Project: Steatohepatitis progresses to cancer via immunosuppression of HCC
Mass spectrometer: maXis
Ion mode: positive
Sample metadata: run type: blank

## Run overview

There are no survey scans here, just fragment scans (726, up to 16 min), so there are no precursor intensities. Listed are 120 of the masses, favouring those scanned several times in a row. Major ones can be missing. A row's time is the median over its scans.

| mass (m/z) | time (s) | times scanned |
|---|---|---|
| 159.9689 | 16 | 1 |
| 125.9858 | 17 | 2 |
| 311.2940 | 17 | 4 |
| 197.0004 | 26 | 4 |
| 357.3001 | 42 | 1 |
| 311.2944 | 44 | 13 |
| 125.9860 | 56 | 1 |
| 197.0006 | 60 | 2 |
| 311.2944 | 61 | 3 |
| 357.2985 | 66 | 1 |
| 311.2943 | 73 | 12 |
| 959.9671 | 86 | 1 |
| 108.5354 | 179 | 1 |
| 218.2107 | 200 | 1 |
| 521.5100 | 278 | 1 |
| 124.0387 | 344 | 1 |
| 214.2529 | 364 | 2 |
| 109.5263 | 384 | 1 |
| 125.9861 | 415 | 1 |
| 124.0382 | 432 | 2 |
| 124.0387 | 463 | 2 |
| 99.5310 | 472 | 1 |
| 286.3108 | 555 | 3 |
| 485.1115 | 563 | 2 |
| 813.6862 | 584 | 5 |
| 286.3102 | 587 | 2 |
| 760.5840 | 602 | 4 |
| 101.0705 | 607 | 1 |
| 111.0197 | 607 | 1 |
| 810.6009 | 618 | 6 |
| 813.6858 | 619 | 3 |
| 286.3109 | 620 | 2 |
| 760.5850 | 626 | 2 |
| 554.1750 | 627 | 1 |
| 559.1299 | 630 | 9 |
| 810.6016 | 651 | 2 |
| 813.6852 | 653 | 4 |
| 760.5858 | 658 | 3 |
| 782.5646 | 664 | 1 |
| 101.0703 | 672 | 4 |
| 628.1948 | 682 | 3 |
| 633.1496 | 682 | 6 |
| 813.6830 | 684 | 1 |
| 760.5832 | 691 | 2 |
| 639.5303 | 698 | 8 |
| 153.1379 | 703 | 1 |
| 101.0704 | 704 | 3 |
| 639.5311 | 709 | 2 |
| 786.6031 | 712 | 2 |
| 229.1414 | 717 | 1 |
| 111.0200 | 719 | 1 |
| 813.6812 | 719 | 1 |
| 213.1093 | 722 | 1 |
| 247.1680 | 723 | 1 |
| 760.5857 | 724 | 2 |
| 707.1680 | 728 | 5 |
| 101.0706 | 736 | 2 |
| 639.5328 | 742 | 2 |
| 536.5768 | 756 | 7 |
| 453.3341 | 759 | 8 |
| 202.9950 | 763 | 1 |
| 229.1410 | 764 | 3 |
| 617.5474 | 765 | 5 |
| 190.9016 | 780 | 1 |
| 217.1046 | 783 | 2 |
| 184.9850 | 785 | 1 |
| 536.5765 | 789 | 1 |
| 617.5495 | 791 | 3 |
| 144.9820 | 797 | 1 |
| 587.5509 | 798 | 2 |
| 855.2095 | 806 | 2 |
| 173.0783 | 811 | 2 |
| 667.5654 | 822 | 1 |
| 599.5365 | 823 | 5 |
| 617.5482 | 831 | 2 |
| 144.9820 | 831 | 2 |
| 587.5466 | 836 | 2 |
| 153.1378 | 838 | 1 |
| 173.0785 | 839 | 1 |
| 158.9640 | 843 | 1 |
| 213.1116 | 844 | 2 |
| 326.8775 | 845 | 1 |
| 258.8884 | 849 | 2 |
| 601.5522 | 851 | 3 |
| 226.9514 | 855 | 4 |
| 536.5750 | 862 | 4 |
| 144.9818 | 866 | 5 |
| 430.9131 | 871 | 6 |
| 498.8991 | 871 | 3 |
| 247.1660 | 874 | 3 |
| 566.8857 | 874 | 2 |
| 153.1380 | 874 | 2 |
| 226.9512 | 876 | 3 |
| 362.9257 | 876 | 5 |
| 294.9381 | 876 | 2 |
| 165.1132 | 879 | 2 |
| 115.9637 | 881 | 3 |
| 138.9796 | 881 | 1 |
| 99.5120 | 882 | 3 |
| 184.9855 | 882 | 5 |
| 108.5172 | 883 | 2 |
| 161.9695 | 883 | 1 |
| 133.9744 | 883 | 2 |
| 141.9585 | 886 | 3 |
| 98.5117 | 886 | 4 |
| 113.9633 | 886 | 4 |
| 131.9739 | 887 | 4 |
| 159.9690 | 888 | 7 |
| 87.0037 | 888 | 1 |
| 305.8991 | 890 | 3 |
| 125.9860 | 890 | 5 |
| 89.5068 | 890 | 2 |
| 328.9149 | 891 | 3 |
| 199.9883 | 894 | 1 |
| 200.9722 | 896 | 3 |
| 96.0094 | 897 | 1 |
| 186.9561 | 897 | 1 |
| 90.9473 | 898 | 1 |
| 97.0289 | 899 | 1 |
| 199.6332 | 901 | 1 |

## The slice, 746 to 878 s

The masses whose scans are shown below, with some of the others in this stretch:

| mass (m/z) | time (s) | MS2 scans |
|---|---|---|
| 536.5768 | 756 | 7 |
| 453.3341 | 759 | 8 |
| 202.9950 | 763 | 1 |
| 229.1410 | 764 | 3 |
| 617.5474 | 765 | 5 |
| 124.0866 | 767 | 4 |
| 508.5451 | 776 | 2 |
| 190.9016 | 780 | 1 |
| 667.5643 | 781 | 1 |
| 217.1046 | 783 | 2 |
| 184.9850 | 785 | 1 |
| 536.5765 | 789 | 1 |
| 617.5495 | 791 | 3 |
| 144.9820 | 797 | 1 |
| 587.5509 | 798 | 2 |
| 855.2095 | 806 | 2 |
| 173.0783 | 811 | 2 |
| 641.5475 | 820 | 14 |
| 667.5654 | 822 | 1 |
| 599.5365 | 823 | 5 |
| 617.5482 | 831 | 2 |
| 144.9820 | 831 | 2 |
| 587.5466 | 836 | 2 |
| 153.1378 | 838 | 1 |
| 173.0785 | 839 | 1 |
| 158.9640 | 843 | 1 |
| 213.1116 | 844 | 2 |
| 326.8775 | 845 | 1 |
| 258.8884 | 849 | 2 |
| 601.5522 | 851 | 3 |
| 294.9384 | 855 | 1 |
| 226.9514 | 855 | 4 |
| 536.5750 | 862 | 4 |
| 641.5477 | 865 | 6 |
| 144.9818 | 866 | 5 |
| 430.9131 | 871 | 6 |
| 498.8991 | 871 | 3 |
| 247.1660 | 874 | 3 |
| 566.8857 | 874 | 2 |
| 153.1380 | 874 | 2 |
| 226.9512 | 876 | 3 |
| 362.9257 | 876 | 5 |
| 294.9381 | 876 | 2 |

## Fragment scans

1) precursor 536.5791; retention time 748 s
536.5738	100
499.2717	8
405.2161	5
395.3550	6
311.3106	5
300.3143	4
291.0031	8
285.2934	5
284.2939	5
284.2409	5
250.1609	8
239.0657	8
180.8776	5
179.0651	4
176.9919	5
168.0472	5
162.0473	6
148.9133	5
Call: Best ion formula, uncertain: C36H74NO+. This scan alone may not settle the call.

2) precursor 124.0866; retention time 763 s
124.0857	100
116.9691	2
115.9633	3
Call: The ion is C6H10N3+. This scan alone may not settle the call.

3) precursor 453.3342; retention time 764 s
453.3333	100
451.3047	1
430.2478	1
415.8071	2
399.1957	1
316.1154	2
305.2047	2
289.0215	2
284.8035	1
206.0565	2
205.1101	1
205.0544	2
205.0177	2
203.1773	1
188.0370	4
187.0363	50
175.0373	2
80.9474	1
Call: Best ion formula, uncertain: C30H45O3+. This scan alone may not settle the call.

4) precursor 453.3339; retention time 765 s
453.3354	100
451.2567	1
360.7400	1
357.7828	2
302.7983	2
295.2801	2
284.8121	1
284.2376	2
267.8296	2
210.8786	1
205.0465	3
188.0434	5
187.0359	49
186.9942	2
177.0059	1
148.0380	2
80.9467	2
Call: Best ion formula, uncertain: C30H45O3+. This scan alone may not settle the call.

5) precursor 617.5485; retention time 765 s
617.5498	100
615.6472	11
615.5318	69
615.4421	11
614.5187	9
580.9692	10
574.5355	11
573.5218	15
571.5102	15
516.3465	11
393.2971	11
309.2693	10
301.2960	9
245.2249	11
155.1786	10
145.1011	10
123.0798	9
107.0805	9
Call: Losses from the precursor: C2H6O to 571.5102. Best ion formula, uncertain: C40H73O4+. This scan alone may not settle the call.

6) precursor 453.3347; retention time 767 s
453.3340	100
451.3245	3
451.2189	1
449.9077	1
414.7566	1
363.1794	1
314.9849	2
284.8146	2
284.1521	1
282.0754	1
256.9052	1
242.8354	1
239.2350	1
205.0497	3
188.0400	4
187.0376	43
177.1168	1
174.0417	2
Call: Best ion formula, uncertain: C30H45O3+. This scan alone may not settle the call.

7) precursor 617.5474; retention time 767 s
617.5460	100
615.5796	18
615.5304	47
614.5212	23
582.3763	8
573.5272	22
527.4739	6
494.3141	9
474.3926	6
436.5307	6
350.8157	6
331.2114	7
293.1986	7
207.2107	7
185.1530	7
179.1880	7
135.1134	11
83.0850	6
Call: Best ion formula, uncertain: C40H73O4+. This scan alone may not settle the call.

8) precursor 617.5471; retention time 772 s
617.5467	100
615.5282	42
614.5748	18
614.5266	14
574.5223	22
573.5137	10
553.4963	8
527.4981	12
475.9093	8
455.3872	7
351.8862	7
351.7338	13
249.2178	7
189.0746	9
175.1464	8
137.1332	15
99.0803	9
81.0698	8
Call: Best ion formula, uncertain: C40H73O4+. This scan alone may not settle the call.

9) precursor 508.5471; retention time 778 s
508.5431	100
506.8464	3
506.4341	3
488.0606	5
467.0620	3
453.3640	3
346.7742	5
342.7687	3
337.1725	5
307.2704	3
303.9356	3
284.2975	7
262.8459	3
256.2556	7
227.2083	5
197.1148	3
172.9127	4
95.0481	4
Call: Best ion formula, uncertain: C34H70NO+. This scan alone may not settle the call.

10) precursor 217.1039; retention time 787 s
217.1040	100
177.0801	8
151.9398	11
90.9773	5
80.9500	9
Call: Likely inorganic or metal-containing ion. This scan alone may not settle the call.

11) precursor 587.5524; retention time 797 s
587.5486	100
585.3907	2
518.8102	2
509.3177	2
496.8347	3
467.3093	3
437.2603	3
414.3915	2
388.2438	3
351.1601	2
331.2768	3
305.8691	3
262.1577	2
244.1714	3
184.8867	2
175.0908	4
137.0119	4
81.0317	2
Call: Best ion formula, uncertain: C36H72N2NaO2+. Another ion of the same compound would help confirm this.

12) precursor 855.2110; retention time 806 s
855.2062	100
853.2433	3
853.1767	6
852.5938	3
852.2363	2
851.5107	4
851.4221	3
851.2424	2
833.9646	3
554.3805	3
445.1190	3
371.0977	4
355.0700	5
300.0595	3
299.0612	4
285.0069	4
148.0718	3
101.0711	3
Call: Best ion formula, uncertain: C42H40NaO18+. This scan alone may not settle the call.

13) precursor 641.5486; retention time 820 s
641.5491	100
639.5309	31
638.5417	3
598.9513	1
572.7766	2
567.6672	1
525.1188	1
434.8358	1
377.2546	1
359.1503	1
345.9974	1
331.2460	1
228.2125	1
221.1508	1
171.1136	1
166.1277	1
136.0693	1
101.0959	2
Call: Best ion formula, uncertain: C42H73O4+. Another ion of the same compound would help confirm this.

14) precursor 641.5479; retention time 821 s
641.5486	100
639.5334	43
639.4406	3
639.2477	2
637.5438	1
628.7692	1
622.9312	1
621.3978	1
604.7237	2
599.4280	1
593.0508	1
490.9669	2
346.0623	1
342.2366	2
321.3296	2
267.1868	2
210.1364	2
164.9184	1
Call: Best ion formula, uncertain: C42H73O4+. Another ion of the same compound would help confirm this.

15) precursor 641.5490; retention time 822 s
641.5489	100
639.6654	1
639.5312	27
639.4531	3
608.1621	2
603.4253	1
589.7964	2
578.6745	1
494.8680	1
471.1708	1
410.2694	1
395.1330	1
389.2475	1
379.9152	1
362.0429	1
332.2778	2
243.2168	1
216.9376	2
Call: Best ion formula, uncertain: C42H73O4+. Another ion of the same compound would help confirm this.

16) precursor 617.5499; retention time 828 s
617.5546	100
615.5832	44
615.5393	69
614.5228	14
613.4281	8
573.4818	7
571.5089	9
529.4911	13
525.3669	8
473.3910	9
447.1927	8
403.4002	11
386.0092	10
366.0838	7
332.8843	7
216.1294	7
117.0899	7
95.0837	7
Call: Losses from the precursor: C2H6O to 571.5089. Best ion formula, uncertain: C40H73O4+.

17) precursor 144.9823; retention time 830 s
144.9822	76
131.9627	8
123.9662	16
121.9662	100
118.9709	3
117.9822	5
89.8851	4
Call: Likely inorganic or metal-containing ion.

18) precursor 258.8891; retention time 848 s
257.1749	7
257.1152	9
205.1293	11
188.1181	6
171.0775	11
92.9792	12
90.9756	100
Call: Probably not a sample metabolite as such: salt cluster ion, CH5O4Cl2Na3K+. This scan alone may not settle the call.

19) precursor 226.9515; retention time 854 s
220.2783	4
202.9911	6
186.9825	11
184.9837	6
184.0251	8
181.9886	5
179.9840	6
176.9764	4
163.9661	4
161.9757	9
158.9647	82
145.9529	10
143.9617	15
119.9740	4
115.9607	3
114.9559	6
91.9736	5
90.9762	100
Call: Likely salt cluster ion.

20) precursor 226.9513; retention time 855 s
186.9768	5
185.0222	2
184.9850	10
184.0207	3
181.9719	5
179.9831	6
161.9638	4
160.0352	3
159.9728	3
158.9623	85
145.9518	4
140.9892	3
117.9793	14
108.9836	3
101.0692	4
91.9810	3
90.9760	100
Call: Likely salt cluster ion.

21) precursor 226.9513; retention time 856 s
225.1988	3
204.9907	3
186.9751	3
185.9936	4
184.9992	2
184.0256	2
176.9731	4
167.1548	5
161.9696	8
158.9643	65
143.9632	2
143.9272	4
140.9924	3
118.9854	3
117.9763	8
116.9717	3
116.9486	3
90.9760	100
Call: Likely salt cluster ion. This scan alone may not settle the call.

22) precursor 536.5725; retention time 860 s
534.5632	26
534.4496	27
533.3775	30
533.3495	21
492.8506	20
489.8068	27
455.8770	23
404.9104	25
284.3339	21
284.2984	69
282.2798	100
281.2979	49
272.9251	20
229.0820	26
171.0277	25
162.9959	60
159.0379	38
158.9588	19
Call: Best ion formula, uncertain: C36H74NO+. This scan alone may not settle the call.

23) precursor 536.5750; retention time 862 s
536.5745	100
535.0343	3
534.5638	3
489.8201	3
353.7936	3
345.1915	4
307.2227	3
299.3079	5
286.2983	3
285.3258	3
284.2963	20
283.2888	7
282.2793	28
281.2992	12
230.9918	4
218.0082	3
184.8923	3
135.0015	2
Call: Best ion formula, uncertain: C36H74NO+. This scan alone may not settle the call.

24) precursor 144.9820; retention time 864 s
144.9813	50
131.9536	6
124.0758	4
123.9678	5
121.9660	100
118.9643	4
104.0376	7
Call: Likely inorganic or metal-containing ion.

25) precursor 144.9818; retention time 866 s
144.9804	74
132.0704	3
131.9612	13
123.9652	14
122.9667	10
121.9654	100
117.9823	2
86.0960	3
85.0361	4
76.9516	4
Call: Likely inorganic or metal-containing ion.

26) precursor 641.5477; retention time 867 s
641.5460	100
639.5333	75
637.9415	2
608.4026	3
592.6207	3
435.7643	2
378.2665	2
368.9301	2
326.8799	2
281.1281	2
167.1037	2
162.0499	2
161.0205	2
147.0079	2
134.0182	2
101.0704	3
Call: Candidate ion formulas, none certain: C37H73N2O6+ 0.10.

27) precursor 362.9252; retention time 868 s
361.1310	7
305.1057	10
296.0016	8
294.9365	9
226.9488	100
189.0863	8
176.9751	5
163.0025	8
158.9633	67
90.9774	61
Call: Likely salt cluster ion.

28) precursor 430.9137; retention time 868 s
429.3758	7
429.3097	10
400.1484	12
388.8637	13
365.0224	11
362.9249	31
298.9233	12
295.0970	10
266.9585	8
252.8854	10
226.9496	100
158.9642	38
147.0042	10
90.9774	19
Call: Likely salt cluster ion.

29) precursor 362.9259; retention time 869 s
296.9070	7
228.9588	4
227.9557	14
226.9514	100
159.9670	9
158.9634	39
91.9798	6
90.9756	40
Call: Likely salt cluster ion.

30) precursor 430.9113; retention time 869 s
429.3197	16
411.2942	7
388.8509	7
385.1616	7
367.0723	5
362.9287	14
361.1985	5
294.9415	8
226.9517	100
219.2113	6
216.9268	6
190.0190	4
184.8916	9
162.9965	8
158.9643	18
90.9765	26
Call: Likely salt cluster ion.

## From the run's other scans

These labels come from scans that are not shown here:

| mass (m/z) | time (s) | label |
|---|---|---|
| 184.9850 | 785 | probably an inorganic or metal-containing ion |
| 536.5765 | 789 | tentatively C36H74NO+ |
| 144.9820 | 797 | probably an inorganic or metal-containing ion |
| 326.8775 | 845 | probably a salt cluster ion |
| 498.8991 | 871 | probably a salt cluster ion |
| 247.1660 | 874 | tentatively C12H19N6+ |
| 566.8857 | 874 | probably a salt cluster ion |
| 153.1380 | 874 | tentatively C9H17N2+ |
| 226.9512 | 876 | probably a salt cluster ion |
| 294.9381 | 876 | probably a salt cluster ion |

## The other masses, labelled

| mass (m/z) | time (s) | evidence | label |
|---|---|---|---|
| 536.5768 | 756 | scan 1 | tentatively C36H74NO+ |
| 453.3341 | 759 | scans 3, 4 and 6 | tentatively C30H45O3+ |
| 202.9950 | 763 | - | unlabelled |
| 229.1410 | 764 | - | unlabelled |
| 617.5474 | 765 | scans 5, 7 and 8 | tentatively C40H73O4+ |
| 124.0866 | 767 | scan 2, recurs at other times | probably C6H10N3+ (perhaps background, or a peak's tail) |
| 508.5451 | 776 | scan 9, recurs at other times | tentatively C34H70NO+ (perhaps background, or a peak's tail) |
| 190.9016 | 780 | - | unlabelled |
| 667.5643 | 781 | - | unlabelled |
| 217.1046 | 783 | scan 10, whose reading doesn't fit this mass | unlabelled |
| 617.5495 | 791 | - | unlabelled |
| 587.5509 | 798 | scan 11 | tentatively C36H72N2NaO2+ |
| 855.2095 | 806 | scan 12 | tentatively C42H40NaO18+ |
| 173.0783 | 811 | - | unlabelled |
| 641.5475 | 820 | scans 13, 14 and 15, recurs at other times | tentatively C42H73O4+ (perhaps background, or a peak's tail) |
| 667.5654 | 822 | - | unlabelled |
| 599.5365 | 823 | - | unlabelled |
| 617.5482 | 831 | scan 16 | tentatively C40H73O4+ |
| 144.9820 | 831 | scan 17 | probably an inorganic or metal-containing ion |
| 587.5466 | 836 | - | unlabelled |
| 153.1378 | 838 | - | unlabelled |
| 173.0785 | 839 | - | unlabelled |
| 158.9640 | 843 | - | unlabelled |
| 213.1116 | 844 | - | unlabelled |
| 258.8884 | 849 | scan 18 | probably a salt cluster ion |
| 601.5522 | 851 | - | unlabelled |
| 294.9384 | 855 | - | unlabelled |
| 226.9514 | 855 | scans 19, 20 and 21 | probably a salt cluster ion |
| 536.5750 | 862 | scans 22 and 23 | tentatively C36H74NO+ |
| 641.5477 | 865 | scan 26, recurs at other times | unlabelled (perhaps background, or a peak's tail) |
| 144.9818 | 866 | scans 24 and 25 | probably an inorganic or metal-containing ion |
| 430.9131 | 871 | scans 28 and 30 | probably a salt cluster ion |
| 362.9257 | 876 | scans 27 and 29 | probably a salt cluster ion |